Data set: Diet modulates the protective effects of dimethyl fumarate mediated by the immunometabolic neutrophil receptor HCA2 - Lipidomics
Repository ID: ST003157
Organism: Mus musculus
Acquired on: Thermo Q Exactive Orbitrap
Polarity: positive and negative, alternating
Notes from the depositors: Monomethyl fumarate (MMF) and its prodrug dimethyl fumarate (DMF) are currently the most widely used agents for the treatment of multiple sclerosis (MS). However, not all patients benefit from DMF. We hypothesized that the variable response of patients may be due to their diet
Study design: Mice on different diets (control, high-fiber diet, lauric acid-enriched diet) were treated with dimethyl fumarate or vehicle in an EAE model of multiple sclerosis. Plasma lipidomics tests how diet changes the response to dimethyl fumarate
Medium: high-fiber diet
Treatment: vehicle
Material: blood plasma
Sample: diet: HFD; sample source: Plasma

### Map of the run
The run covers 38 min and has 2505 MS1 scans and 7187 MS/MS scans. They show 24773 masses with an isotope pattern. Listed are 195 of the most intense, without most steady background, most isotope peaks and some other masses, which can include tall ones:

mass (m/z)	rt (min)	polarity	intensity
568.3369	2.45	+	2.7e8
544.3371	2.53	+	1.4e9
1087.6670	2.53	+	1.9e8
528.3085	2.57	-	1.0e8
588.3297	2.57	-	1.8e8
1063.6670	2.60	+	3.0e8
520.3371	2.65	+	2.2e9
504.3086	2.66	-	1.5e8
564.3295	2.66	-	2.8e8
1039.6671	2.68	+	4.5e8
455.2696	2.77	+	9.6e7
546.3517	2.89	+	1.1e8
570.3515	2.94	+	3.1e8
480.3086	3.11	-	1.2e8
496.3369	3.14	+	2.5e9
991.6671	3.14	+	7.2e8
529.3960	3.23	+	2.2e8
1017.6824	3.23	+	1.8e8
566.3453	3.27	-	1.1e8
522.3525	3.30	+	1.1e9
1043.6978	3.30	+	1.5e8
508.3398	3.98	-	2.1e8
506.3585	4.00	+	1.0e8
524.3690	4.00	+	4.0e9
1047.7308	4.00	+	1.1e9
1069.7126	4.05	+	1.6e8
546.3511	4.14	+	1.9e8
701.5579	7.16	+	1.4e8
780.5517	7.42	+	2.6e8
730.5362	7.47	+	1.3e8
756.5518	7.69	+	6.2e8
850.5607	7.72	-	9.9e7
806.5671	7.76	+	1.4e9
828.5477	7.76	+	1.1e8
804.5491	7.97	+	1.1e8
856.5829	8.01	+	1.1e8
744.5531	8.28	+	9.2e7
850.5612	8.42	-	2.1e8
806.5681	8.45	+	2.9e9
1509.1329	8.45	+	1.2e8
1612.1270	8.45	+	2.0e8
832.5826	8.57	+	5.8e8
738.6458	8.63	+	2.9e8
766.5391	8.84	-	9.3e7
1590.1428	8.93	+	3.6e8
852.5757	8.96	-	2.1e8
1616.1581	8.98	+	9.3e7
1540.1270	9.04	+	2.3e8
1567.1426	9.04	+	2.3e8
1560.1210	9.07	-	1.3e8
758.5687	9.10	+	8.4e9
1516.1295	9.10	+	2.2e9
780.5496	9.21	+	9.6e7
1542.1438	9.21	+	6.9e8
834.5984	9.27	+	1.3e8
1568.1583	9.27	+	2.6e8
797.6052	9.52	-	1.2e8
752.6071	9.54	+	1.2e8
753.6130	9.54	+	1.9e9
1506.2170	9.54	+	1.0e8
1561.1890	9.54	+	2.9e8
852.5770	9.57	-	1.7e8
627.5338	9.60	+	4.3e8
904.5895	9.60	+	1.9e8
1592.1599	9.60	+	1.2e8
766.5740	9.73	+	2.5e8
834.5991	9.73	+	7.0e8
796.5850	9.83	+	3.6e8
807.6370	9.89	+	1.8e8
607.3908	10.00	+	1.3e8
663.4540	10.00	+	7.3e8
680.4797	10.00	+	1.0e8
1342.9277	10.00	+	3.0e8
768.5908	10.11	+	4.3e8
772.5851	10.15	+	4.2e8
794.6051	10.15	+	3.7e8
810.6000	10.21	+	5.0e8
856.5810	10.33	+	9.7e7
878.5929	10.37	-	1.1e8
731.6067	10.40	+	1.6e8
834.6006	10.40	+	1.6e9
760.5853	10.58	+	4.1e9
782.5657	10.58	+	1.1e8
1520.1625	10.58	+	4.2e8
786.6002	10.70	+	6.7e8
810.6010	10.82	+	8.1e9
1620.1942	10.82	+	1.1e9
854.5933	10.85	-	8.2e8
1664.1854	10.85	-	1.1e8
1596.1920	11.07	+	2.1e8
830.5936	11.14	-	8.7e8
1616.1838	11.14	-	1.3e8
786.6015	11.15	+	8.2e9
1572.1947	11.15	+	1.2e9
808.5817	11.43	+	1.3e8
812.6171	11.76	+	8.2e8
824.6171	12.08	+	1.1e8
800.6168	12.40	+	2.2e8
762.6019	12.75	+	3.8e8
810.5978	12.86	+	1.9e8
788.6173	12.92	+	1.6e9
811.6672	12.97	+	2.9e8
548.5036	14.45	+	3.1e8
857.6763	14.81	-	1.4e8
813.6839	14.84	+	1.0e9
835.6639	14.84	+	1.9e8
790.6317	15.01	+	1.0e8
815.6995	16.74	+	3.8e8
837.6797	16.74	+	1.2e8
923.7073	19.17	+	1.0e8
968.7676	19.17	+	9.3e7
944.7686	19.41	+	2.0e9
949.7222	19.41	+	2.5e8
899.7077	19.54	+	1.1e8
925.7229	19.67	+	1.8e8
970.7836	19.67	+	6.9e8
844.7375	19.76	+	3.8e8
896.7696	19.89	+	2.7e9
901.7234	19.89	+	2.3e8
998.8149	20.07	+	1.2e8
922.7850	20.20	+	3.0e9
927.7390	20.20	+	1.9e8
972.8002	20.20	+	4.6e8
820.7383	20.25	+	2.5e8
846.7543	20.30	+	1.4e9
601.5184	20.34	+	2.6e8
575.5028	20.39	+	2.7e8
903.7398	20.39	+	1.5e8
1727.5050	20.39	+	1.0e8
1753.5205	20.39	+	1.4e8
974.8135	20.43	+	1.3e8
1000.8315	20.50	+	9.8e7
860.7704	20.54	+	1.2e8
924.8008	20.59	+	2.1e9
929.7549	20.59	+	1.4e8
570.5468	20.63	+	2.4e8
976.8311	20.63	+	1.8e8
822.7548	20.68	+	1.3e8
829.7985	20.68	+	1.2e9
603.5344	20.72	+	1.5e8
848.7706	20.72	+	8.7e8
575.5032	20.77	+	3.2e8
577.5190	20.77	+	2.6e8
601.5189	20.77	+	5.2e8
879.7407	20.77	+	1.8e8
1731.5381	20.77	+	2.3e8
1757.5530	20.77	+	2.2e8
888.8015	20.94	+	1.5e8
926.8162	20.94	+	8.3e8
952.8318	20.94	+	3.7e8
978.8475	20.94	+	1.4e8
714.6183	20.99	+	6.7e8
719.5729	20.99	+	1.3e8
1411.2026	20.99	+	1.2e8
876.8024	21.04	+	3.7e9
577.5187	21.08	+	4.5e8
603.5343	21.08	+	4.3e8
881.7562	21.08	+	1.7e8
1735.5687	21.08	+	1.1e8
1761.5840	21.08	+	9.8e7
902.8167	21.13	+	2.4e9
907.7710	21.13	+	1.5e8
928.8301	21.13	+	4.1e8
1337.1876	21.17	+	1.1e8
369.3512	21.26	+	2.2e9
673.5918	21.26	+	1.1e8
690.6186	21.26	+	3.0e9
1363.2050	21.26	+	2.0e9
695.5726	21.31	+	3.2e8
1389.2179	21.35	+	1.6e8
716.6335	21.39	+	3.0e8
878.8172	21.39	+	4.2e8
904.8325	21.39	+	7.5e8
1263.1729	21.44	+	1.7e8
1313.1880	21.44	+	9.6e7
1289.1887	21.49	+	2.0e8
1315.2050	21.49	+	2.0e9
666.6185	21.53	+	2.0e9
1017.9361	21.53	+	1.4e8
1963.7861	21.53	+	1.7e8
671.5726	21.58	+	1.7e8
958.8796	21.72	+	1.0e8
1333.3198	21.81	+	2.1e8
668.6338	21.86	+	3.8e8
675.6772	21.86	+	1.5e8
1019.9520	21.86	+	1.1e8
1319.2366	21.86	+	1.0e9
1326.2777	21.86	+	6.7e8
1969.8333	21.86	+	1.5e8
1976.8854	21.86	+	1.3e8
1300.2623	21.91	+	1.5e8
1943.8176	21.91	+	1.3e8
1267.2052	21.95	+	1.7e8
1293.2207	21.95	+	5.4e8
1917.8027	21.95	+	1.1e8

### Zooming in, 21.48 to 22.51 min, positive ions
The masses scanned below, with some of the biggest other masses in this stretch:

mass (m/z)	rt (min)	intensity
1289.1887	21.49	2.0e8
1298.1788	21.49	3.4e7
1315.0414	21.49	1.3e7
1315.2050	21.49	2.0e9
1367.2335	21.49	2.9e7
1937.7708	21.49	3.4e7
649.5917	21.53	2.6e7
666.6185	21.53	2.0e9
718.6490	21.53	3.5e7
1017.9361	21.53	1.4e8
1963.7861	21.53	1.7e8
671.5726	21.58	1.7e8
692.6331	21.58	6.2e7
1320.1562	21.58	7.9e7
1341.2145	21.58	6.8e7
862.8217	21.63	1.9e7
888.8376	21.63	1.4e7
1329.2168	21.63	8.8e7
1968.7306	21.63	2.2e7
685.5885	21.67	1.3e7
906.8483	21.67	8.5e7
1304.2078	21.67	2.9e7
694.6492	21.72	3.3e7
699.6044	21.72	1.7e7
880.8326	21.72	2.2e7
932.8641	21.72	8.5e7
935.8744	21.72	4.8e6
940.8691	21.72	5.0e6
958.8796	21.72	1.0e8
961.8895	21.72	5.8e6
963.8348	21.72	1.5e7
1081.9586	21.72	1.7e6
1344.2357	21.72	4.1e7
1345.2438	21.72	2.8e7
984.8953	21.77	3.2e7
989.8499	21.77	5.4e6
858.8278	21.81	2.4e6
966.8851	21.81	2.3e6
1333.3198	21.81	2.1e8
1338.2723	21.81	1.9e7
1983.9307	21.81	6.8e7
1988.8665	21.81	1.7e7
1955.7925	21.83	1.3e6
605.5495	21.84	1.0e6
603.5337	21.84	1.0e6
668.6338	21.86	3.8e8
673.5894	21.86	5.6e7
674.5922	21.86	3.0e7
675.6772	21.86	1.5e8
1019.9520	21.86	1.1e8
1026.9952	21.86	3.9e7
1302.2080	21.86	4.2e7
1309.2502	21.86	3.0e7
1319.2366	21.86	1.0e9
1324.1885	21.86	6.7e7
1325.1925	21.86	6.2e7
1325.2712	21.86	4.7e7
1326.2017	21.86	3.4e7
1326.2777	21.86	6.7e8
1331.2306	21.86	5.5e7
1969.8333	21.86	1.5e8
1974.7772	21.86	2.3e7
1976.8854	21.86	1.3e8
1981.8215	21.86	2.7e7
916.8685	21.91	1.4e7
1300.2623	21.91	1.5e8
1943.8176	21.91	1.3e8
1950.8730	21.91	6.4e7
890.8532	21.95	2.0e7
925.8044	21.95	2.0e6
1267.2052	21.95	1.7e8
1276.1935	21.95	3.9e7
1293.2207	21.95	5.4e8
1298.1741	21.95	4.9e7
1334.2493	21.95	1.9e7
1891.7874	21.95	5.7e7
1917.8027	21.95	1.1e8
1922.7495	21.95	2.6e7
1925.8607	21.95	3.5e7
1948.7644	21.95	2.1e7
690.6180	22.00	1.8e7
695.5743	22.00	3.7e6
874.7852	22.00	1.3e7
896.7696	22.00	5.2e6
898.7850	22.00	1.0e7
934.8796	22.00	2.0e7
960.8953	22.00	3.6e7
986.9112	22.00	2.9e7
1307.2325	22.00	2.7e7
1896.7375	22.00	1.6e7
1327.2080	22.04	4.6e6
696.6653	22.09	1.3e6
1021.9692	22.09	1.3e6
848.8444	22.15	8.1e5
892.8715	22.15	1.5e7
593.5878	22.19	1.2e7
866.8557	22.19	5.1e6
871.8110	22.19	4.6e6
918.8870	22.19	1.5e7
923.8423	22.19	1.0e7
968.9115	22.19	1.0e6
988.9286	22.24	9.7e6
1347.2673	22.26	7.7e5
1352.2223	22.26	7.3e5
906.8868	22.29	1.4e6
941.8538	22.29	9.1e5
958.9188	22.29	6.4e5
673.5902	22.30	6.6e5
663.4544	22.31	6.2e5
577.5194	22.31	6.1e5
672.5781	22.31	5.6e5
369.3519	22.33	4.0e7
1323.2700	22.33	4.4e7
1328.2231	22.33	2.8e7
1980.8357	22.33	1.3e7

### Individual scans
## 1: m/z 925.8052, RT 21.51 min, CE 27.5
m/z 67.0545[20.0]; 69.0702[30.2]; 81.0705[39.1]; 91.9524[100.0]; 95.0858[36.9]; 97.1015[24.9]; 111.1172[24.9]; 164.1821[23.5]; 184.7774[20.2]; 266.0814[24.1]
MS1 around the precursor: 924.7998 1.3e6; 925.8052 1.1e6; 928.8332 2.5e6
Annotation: Best ion formula, uncertain: C59H106NO6+. The selected precursor is its M+1 isotope peak.

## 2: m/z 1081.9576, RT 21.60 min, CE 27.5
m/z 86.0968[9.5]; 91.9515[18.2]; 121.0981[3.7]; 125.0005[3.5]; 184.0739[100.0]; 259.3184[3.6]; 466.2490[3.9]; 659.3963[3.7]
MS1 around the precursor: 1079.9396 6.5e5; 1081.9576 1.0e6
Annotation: Best ion formula, uncertain: C65H130N2O7P+.
Annotated peaks:
- 184.0739 = C5H15NO4P+
- 86.0968 = C5H12N+

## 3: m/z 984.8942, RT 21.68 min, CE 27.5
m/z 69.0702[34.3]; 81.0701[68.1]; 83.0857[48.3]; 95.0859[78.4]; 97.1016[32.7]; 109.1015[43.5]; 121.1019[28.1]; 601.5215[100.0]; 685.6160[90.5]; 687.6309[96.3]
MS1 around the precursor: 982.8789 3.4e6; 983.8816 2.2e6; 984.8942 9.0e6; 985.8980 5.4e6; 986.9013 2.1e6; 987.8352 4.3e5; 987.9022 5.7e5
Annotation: Lipid: TG 60:4 (C63H114O6, [M+NH4]+).
Annotated peaks:
- 687.6309 = C45H83O4+
- 685.6160 = C45H81O4+
- 601.5215 = C39H69O4+
- 121.1019 = C9H13+
- 109.1015 = C8H13+
- 97.1016 = C7H13+
- 95.0859 = C7H11+
- 83.0857 = C6H11+
- 81.0701 = C6H9+
- 69.0702 = C5H9+

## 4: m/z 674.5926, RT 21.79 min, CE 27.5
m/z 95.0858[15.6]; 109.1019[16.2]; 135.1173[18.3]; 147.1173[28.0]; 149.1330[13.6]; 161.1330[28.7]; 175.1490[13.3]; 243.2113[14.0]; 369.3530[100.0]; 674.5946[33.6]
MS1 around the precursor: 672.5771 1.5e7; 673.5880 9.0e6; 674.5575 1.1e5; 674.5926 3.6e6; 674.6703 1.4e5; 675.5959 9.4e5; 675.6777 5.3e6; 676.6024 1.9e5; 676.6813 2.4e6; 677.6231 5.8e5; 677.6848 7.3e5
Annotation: Probably CE 18:1, C45H78O2, as [M+Na]+. The selected precursor is its M+1 isotope peak.

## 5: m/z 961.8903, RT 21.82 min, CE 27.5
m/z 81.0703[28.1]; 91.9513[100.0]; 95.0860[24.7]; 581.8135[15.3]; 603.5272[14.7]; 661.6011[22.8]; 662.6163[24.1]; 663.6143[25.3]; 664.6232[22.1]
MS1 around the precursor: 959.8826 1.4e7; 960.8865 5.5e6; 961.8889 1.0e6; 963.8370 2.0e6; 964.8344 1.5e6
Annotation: Best ion formula, uncertain: C61H118NO6+. The selected precursor is its M+1 isotope peak.

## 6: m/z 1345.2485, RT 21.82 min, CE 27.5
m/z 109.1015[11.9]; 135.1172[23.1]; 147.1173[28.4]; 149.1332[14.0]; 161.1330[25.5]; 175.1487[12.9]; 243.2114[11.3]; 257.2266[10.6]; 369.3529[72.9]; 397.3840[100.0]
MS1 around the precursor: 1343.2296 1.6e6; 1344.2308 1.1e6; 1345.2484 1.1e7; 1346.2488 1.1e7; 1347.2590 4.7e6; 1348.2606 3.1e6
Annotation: Fragments with one fitting formula: 161.1330 C12H17+, 149.1332 C11H17+, 147.1173 C11H15+, 135.1172 C10H15+, 109.1015 C8H13+.

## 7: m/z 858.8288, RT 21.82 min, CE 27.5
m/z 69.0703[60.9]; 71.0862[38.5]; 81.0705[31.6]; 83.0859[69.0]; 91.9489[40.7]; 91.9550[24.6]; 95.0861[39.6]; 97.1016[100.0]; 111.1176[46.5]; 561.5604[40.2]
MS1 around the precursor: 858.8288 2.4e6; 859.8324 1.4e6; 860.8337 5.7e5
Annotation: Best ion formula, uncertain: C56H108NO4+. This ion alone may not settle the call.
Annotated peaks:
- 561.5604 = C38H73O2+
- 111.1176 = C8H15+
- 97.1016 = C7H13+
- 95.0861 = C7H11+
- 83.0859 = C6H11+
- 81.0705 = C6H9+
- 71.0862 = C5H11+
- 69.0703 = C5H9+

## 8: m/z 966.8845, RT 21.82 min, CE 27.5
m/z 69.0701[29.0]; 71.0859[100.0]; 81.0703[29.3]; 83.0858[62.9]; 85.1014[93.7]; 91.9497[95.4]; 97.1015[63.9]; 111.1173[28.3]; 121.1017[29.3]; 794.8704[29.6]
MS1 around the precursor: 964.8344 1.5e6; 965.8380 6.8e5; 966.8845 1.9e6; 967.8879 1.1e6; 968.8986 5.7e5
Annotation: Fragments with one fitting formula: 121.1017 C9H13+, 111.1173 C8H15+, 97.1015 C7H13+, 85.1014 C6H13+, 83.0858 C6H11+, 81.0703 C6H9+, 71.0859 C5H11+, 69.0701 C5H9+.

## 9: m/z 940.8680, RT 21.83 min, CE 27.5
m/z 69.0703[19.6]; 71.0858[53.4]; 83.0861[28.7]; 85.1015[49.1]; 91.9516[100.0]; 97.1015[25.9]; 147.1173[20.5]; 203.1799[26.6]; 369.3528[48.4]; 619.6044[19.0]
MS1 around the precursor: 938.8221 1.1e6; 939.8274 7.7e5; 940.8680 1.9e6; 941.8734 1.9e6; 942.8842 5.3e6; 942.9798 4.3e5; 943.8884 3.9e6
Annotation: Fragments with one fitting formula: 147.1173 C11H15+, 97.1015 C7H13+, 85.1015 C6H13+, 83.0861 C6H11+, 71.0858 C5H11+, 69.0703 C5H9+.

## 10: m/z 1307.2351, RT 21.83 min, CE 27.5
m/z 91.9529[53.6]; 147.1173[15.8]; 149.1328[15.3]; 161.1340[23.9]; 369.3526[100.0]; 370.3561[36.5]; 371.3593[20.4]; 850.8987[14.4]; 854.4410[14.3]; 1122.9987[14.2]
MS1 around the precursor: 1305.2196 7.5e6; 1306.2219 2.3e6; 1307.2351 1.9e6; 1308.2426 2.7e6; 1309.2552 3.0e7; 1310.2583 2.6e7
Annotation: Fragments with one fitting formula: 161.1340 C12H17+, 149.1328 C11H17+, 147.1173 C11H15+.

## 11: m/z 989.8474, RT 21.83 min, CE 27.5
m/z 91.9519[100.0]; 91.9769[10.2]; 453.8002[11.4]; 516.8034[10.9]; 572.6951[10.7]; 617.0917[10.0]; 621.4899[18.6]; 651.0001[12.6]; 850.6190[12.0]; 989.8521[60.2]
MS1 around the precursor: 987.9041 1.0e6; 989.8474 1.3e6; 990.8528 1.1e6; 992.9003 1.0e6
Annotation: Appears at about the same time as scan 3, and the two masses fit one molecule, C63H114O6, as [M+NH4]+ there and [M+Na]+ here. The ion is then C63H114NaO6+.

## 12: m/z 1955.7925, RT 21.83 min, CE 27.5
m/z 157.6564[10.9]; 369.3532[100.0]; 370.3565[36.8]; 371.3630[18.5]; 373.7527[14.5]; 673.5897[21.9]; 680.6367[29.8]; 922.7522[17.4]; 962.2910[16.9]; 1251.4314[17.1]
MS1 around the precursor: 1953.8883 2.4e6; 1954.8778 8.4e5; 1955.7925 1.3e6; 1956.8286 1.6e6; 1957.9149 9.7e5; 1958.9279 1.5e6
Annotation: The ion is C126H236NO12+. This ion alone may not settle the call.

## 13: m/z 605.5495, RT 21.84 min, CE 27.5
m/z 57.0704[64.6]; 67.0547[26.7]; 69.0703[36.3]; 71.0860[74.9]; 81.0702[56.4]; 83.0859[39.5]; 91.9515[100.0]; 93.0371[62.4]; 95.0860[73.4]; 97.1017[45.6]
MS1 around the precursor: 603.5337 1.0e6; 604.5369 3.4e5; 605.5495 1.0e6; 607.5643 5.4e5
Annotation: Fragments with one fitting formula: 97.1017 C7H13+, 95.0860 C7H11+, 83.0859 C6H11+, 81.0702 C6H9+, 71.0860 C5H11+, 69.0703 C5H9+, 67.0547 C5H7+, 57.0704 C4H9+.

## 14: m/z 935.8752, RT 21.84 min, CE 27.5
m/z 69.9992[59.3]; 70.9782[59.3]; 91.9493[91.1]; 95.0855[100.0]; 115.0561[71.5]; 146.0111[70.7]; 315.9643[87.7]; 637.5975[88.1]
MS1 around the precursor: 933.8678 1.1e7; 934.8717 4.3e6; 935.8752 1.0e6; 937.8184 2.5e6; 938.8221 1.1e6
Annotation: Best ion formula, uncertain: C58H115N2O6+. This ion alone may not settle the call. Some main peaks are unassigned, so the spectrum may be mixed.

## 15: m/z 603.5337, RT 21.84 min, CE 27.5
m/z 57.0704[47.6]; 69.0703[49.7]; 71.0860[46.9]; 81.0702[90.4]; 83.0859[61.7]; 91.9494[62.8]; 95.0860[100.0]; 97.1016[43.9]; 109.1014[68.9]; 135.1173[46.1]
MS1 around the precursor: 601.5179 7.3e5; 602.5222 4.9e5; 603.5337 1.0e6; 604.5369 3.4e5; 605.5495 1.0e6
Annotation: Likely formula C39H72O5 ([M+H-H2O]+, ion C39H71O4+).
Annotated peaks:
- 135.1173 = C10H15+
- 109.1014 = C8H13+
- 97.1016 = C7H13+
- 95.0860 = C7H11+
- 83.0859 = C6H11+
- 81.0702 = C6H9+
- 71.0860 = C5H11+
- 69.0703 = C5H9+
- 57.0704 = C4H9+

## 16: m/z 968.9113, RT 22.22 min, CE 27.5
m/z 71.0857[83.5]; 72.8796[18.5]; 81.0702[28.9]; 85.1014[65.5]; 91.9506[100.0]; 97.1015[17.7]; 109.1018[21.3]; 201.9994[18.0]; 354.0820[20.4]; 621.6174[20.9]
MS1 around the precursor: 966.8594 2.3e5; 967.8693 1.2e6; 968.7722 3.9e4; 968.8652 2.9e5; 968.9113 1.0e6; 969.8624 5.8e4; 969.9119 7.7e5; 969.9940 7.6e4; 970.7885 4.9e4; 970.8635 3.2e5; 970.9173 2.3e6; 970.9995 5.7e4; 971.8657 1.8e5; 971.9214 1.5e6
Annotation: Fragments with one fitting formula: 109.1018 C8H13+, 97.1015 C7H13+, 85.1014 C6H13+, 81.0702 C6H9+, 71.0857 C5H11+.

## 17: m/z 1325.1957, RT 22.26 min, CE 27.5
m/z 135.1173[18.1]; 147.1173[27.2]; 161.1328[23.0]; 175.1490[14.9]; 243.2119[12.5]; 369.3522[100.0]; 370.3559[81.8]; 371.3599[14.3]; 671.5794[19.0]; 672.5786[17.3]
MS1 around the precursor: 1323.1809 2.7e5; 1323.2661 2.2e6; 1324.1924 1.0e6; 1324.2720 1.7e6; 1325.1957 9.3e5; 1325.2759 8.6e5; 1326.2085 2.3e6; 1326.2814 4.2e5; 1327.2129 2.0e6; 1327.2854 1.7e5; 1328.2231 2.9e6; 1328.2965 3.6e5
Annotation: Fragments with one fitting formula: 161.1328 C12H17+, 147.1173 C11H15+, 135.1173 C10H15+.

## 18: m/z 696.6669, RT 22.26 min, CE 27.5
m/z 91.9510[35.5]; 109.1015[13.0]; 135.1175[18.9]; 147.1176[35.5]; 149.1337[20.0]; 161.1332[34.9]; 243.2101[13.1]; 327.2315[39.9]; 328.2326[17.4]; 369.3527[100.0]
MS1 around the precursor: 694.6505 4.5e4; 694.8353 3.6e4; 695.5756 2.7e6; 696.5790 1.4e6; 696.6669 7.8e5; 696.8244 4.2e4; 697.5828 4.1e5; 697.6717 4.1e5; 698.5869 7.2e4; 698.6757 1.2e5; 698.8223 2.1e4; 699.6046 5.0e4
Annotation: A weak lead: CE 20:1, C47H82O2, [M+NH4]+. The spectrum may be mixed.
Annotated peaks:
- 369.3527 = C27H45+
- 327.2315 = C22H31O2+
- 243.2101 = C18H27+
- 161.1332 = C12H17+
- 149.1337 = C11H17+
- 147.1176 = C11H15+
- 135.1175 = C10H15+
- 109.1015 = C8H13+

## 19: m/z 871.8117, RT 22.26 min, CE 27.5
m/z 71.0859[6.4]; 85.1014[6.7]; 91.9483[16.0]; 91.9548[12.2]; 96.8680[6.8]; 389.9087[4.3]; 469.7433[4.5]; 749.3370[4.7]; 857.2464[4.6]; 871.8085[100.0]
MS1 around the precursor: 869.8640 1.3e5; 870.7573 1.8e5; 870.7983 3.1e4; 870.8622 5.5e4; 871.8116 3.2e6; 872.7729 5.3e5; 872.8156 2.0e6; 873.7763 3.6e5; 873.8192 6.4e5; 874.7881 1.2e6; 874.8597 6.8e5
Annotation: Best ion formula, uncertain: C55H108NaO5+. This scan alone may not settle the call.

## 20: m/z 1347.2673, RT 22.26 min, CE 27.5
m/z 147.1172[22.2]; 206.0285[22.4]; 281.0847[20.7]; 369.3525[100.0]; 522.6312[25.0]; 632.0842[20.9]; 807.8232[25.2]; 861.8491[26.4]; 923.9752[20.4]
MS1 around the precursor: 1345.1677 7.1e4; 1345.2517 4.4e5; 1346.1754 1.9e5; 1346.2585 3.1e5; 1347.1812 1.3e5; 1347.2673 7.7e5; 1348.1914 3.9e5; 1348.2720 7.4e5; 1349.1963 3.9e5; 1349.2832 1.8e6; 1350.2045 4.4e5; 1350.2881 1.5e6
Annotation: [2M+NH4]+ of C46H80O2; probably SE 28:1/18:1, CCCCCCC=CCCCCCCCCCC(=O)OC1CCC2(C)C(=CCC3C2CCC2(C)C(C(C)CCC(C)C(C)C)CCC32)C1 or a near isomer. This ion alone may not settle the call.
Annotated peaks:
- 861.8491 = C60H109O2+
- 369.3525 = C27H45+
- 147.1172 = C11H15+

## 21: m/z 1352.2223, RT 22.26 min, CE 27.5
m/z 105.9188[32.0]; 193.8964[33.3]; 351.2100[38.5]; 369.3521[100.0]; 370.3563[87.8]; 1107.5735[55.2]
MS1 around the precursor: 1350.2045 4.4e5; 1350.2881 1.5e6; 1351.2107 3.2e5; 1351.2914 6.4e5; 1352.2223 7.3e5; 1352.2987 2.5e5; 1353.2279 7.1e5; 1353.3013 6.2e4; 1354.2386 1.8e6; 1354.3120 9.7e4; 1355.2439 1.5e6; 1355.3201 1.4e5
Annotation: [2M+Na]+ of C46H80O2; a weak lead is SE 28:1/18:1, CCCCCCC=CCCCCCCCCCC(=O)OC1CCC2(C)C(=CCC3C2CCC2(C)C(C(C)CCC(C)C(C)C)CCC32)C1 or something close to it. This ion alone may not settle the call.

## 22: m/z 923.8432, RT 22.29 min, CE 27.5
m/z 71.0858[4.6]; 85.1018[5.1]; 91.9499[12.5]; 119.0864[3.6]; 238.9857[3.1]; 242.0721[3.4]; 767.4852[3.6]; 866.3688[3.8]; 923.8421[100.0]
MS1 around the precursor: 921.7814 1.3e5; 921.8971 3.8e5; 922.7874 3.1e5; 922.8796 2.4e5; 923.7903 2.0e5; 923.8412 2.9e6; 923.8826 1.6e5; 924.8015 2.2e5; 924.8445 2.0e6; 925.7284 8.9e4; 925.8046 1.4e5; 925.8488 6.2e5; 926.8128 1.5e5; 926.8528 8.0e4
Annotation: Best ion formula, uncertain: C59H112NaO5+. This ion alone may not settle the call.

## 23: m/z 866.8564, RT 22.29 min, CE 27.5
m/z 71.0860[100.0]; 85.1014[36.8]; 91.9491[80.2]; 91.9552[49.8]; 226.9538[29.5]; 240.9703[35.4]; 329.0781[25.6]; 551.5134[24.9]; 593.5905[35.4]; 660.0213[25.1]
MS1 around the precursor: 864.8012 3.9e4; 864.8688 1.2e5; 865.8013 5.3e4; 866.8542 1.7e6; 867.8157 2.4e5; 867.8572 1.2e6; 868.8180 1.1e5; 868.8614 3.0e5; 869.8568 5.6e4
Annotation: Best ion formula, uncertain: C55H112NO5+. This scan alone may not settle the call. Some main peaks are unassigned, so the spectrum may be mixed.

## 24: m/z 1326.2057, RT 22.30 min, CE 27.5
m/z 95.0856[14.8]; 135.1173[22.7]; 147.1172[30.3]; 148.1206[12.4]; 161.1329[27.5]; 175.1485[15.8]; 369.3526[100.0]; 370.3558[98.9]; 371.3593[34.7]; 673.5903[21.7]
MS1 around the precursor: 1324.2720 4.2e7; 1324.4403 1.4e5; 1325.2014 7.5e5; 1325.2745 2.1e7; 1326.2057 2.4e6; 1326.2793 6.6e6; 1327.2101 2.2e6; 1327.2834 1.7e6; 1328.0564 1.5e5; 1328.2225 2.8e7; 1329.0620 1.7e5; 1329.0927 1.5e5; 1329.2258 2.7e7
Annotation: Fragments with one fitting formula: 161.1329 C12H17+, 147.1172 C11H15+, 135.1173 C10H15+, 95.0856 C7H11+. The spectrum may be mixed.

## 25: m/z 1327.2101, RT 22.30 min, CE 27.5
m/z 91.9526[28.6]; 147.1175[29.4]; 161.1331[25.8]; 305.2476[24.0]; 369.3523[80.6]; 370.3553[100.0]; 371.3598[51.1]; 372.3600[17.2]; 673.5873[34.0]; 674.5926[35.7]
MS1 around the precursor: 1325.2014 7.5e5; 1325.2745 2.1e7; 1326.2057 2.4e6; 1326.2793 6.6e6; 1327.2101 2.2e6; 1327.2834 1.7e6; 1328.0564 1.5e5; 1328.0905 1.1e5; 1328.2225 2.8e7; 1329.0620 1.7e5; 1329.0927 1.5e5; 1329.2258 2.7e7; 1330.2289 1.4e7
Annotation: Fragments with one fitting formula: 161.1331 C12H17+, 147.1175 C11H15+.

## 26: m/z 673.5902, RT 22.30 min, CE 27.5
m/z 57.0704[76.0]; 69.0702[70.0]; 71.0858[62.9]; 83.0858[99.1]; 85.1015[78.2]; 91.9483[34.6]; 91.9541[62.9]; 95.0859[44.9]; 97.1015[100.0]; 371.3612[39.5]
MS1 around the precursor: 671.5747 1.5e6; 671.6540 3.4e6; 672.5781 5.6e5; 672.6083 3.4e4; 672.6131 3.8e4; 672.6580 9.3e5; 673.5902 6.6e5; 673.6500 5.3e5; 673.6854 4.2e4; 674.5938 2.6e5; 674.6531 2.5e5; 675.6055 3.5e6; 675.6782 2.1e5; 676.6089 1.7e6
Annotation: Best ion formula, uncertain: C47H77O2+. This ion alone may not settle the call.
Annotated peaks:
- 97.1015 = C7H13+
- 95.0859 = C7H11+
- 85.1015 = C6H13+
- 83.0858 = C6H11+
- 71.0858 = C5H11+
- 69.0702 = C5H9+
- 57.0704 = C4H9+

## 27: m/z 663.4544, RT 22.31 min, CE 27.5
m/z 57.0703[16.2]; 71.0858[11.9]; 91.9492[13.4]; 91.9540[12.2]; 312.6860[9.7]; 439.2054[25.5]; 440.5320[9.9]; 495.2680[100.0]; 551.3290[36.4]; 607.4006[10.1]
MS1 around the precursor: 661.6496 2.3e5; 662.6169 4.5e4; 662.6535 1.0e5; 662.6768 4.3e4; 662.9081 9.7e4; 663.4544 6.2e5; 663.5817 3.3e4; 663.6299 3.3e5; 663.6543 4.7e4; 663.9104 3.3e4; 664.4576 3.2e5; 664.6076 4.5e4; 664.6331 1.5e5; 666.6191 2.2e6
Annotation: [M+H]+ of C42H63O4P; probably Tris(2,4-di-tert-butylphenyl)phosphate, CC(C)(C)c1ccc(OP(=O)(Oc2ccc(C(C)(C)C)cc2C(C)(C)C)Oc2ccc(C(C)(C)C)cc2C(C)(C)C)c(C(C)(C)C)c1 or a near isomer.
Annotated peaks:
- 551.3290 = C34H48O4P+
- 495.2680 = C30H40O4P+
- 439.2054 = C26H32O4P+
- 71.0858 = C5H11+
- 57.0703 = C4H9+
Structure candidates for C42H63O4P [M+H]+, most likely first:
- Tris(2,4-di-tert-butylphenyl)phosphate, CC(C)(C)c1ccc(OP(=O)(Oc2ccc(C(C)(C)C)cc2C(C)(C)C)Oc2ccc(C(C)(C)C)cc2C(C)(C)C)c(C(C)(C)C)c1 (0.36)
- tris(3,5-ditert-butylphenyl) phosphate, CC(C)(C)c1cc(OP(=O)(Oc2cc(C(C)(C)C)cc(C(C)(C)C)c2)Oc2cc(C(C)(C)C)cc(C(C)(C)C)c2)cc(C(C)(C)C)c1 (0.04)
- not listed (0.60)

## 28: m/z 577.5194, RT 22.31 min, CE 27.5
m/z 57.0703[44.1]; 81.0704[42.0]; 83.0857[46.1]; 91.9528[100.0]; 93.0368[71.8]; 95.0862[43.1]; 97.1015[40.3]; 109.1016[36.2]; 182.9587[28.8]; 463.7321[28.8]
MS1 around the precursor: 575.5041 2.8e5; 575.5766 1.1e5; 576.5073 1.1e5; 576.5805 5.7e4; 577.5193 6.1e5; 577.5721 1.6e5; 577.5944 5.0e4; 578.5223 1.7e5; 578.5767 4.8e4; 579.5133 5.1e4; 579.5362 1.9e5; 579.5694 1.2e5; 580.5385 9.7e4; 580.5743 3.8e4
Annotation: Best ion formula, uncertain: C37H69O4+.

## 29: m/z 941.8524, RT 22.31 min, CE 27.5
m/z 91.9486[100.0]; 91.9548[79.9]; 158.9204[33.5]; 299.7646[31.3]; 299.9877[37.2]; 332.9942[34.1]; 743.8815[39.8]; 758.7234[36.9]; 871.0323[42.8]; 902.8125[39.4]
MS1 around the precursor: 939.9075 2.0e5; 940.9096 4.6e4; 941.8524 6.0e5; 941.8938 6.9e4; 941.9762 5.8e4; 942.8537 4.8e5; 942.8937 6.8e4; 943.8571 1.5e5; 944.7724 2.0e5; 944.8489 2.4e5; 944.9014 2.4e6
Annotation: Best ion formula, uncertain: C59H114NaO6+. This ion alone may not settle the call. Some main peaks are unassigned, so the spectrum may be mixed.

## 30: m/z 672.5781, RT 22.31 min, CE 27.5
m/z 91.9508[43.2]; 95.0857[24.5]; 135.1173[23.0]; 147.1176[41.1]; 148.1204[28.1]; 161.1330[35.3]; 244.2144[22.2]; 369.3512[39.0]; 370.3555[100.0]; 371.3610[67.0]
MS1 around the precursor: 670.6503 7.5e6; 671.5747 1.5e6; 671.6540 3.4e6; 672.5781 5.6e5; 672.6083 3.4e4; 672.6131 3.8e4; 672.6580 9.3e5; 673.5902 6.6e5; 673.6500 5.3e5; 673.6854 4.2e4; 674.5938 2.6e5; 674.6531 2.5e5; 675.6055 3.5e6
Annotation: Probably CE 18:2, C45H76O2, as [M+Na]+. The selected precursor is its M+1 isotope peak. The spectrum may be mixed.

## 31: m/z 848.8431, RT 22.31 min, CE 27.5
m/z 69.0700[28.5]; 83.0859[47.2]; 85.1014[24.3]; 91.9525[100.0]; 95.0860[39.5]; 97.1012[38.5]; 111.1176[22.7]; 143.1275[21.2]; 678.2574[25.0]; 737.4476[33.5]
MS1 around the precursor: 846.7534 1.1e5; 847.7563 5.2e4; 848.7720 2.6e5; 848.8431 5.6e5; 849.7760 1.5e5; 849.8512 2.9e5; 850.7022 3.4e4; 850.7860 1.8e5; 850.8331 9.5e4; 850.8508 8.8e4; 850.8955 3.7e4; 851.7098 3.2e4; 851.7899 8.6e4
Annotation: Best ion formula, uncertain: C55H110NO4+. This ion alone may not settle the call.
Annotated peaks:
- 111.1176 = C8H15+
- 97.1012 = C7H13+
- 95.0860 = C7H11+
- 85.1014 = C6H13+
- 83.0859 = C6H11+
- 69.0700 = C5H9+

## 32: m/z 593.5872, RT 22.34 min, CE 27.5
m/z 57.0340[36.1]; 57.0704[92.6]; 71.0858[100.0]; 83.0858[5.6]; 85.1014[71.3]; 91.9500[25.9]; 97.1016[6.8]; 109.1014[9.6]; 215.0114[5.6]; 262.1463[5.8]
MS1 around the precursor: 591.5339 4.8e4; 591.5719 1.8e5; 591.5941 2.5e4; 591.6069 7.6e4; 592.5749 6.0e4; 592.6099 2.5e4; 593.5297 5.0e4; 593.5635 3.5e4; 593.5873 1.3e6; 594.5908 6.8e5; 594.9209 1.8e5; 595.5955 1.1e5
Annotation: Ranked ion formulas (unconfirmed): C39H77O3+, score 0.84. If right, neutral C39H76O3, [M+H]+. Under C39H77O3+: fragment formulas: 109.1014 C8H13+, 97.1016 C7H13+, 85.1014 C6H13+, 83.0858 C6H11+, 71.0858 C5H11+, 57.0704 C4H9+, 57.0340 C3H5O+.

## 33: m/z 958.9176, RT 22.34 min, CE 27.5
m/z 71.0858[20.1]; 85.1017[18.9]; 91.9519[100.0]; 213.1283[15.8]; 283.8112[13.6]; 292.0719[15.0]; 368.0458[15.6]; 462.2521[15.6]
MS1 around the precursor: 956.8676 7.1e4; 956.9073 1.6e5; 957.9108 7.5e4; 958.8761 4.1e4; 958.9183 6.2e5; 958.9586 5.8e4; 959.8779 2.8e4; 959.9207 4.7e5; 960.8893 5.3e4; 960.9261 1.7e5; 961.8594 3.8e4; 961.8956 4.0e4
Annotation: Fragments with one fitting formula: 85.1017 C6H13+, 71.0858 C5H11+.

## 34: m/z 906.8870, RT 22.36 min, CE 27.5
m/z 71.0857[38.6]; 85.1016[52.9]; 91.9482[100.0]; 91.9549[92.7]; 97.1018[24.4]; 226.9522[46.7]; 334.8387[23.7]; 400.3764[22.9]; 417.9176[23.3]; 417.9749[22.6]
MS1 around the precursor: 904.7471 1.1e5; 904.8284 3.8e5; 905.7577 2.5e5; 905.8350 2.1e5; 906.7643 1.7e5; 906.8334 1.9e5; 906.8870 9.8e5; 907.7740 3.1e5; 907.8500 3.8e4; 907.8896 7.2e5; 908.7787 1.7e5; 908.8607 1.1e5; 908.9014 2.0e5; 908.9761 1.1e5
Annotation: Fragments with one fitting formula: 97.1018 C7H13+, 85.1016 C6H13+, 71.0857 C5H11+.

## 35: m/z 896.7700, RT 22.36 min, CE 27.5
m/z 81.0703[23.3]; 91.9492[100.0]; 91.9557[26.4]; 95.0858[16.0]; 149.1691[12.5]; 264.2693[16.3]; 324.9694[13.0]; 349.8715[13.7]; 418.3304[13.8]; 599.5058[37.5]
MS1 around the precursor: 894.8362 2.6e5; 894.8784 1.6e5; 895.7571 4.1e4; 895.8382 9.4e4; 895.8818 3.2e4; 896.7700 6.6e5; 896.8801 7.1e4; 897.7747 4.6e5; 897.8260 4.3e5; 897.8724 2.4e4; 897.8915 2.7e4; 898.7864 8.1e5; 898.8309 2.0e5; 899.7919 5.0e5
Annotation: Best ion formula, uncertain: C57H102NO6+. Some main peaks are unassigned, so the spectrum may be mixed.

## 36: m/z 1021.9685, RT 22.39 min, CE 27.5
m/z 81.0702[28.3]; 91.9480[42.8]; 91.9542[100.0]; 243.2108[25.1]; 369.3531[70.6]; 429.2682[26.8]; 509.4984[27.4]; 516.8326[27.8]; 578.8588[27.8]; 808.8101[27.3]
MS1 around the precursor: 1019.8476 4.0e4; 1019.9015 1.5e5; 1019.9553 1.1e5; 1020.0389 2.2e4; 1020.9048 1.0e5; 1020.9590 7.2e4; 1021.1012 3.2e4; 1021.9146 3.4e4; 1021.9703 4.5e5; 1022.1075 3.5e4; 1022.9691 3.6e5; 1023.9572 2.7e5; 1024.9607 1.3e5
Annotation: Fragments with one fitting formula: 81.0702 C6H9+.

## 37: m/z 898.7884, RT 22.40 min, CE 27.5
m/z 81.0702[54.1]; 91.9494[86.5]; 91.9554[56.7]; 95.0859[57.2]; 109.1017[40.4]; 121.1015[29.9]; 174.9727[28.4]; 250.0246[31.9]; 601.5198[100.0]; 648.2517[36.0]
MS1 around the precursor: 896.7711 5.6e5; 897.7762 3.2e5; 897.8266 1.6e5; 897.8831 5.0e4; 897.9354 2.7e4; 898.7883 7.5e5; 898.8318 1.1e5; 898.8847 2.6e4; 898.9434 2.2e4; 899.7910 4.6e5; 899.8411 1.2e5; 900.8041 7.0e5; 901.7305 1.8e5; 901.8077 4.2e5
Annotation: Best ion formula, uncertain: C57H104NO6+.

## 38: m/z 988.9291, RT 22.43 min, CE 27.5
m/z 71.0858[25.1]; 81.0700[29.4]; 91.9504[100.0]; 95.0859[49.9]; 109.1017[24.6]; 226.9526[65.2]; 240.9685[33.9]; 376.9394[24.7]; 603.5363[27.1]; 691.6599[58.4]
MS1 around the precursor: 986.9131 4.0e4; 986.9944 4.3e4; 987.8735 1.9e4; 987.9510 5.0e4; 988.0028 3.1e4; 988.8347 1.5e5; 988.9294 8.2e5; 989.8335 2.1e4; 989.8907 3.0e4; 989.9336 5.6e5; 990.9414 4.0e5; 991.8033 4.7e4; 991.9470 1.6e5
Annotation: The ion is C63H122NO6+. This scan alone may not settle the call. Some main peaks are unassigned, so the spectrum may be mixed.

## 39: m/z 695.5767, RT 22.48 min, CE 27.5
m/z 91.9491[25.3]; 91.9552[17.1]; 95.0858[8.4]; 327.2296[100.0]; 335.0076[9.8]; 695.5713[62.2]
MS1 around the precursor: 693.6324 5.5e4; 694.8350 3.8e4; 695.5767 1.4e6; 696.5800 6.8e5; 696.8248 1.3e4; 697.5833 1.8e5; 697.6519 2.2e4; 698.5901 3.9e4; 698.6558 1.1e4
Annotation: A weak lead: CE 20:4, C47H76O2, [M+Na]+. This ion alone may not settle the call.
Annotated peaks:
- 695.5713 = C47H76NaO2+ (precursor)
- 327.2296 = C20H32NaO2+
- 95.0858 = C7H11+

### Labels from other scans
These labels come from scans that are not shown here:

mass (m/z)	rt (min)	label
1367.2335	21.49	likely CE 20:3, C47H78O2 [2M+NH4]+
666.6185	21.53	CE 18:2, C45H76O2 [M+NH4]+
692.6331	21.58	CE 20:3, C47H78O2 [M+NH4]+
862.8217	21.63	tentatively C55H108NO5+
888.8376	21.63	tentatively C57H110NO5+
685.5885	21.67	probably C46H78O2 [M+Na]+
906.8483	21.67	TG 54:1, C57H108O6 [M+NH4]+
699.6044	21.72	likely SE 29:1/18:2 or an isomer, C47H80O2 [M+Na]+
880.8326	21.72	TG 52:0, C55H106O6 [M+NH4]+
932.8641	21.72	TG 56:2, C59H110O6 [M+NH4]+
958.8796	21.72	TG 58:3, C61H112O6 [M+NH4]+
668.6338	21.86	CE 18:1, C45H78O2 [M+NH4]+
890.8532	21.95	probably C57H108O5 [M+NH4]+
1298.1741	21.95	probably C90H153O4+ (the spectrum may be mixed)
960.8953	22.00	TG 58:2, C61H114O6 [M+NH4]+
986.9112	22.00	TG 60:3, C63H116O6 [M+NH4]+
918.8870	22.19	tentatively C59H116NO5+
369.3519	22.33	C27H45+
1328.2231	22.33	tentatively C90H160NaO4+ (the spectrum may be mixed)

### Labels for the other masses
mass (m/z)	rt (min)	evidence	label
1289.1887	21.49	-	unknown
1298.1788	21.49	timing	probably [2M+H]+ of the molecule that gives 666.6185 (CE 18:2)
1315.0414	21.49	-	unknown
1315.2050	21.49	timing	probably [2M+NH4]+ of the molecule that gives 666.6185 (CE 18:2)
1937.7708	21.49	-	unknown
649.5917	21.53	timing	probably [M+H]+ of the molecule that gives 666.6185 (CE 18:2)
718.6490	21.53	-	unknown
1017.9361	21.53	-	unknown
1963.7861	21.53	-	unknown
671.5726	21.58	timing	probably [M+Na]+ of the molecule that gives 666.6185 (CE 18:2)
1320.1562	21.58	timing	probably [2M+Na]+ of the molecule that gives 666.6185 (CE 18:2)
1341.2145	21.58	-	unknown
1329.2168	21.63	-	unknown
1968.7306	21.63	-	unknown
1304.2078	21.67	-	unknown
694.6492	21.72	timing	probably [M+NH4]+ of the molecule that gives 699.6044 (likely SE 29:1/18:2 or an isomer)
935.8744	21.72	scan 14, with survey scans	probably an isotope peak of 932.8641, and not the ion that its scan alone suggests
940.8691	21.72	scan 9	unknown
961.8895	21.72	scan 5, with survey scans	probably an isotope peak of 958.8796
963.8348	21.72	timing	probably [M+Na]+ of the molecule that gives 958.8796 (TG 58:3)
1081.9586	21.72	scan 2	tentatively C65H130N2O7P+
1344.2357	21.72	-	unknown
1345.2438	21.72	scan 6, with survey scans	probably an isotope peak of 1344.2357
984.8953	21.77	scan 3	TG 60:4, C63H114O6 [M+NH4]+
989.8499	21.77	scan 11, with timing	probably [M+Na]+ of the molecule that gives 984.8953 (TG 60:4)
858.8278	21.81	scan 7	tentatively C56H108NO4+
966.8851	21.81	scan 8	unknown
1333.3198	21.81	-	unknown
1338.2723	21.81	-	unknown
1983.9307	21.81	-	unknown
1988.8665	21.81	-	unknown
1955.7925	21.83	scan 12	probably C126H236NO12+
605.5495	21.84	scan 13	unknown
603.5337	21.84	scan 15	probably C39H72O5 [M+H-H2O]+
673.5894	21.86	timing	probably [M+Na]+ of the molecule that gives 668.6338 (CE 18:1)
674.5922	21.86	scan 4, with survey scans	probably an isotope peak of 673.5894
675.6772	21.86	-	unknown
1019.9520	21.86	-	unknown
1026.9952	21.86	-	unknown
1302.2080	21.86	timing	probably [2M+H]+ of the molecule that gives 668.6338 (CE 18:1)
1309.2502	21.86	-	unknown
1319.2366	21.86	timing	probably [2M+NH4]+ of the molecule that gives 668.6338 (CE 18:1)
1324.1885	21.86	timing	probably [2M+Na]+ of the molecule that gives 668.6338 (CE 18:1)
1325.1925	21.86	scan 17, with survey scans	probably an isotope peak of 1324.1885
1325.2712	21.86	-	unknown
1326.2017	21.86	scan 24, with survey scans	probably an isotope peak of 1324.1885
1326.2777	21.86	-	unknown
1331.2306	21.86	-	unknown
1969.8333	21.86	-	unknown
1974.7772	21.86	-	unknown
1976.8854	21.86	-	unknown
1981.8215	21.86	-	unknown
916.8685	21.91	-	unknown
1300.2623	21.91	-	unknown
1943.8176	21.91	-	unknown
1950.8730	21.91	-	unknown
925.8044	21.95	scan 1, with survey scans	probably an isotope peak of 924.8003
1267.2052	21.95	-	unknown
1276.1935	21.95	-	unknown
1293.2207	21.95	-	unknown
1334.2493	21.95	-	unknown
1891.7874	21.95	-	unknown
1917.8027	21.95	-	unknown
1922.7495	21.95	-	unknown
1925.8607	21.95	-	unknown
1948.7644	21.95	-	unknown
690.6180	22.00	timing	probably [M+NH4]+ of the molecule that gives 695.5743 (tentatively CE 20:4)
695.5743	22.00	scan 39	tentatively CE 20:4, C47H76O2 [M+Na]+
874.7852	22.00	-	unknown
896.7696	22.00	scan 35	tentatively C57H102NO6+ (the spectrum may be mixed)
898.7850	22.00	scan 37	tentatively C57H104NO6+
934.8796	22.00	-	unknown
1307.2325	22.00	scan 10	unknown
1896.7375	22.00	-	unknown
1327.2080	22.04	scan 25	unknown
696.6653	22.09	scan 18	tentatively CE 20:1, C47H82O2 [M+NH4]+ (the spectrum may be mixed)
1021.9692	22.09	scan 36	unknown
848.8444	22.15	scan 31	tentatively C55H110NO4+
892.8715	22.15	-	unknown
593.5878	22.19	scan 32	unknown
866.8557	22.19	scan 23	tentatively C55H112NO5+ (the spectrum may be mixed)
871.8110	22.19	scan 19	tentatively C55H108NaO5+
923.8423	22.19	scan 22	tentatively C59H112NaO5+
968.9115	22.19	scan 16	unknown
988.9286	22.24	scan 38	probably C63H122NO6+ (the spectrum may be mixed)
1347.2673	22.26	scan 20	likely SE 28:1/18:1 or an isomer, C46H80O2 [2M+NH4]+
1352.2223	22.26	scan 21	tentatively SE 28:1/18:1 or an isomer, C46H80O2 [2M+Na]+
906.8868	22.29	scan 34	unknown
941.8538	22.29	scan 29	tentatively C59H114NaO6+ (the spectrum may be mixed)
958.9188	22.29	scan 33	unknown
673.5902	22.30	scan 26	tentatively C47H77O2+
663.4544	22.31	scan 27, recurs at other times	likely Tris(2,4-di-tert-butylphenyl)phosphate or an isomer, C42H63O4P [M+H]+, usually a lab contaminant (perhaps background, or a peak's tail)
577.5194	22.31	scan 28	tentatively C37H69O4+
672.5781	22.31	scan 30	perhaps an isotope peak of C45H76NaO2+
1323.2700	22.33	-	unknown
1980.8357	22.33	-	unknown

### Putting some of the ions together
- At 21.53 min, 6 masses probably come from one molecule, CE 18:2 (C45H76O2): 666.6185 [M+NH4]+, 649.5917 [M+H]+, 671.5726 [M+Na]+, 1298.1788 [2M+H]+, 1320.1562 [2M+Na]+ and 1315.2050 [2M+NH4]+.
- At 21.72 min, 2 masses probably come from one molecule, TG 58:3 (C61H112O6): 958.8796 [M+NH4]+ and 963.8348 [M+Na]+.
- At 21.72 min, 2 masses probably come from one molecule, likely SE 29:1/18:2 or an isomer (C47H80O2): 699.6044 [M+Na]+ and 694.6492 [M+NH4]+.
- At 21.77 min, 2 masses probably come from one molecule, TG 60:4 (C63H114O6): 984.8953 [M+NH4]+ and 989.8499 [M+Na]+.
- At 21.86 min, 5 masses probably come from one molecule, CE 18:1 (C45H78O2): 668.6338 [M+NH4]+, 673.5894 [M+Na]+, 1302.2080 [2M+H]+, 1324.1885 [2M+Na]+ and 1319.2366 [2M+NH4]+.
- At 22.00 min, 2 masses probably come from one molecule, tentatively CE 20:4 (C47H76O2): 695.5743 [M+Na]+ and 690.6180 [M+NH4]+.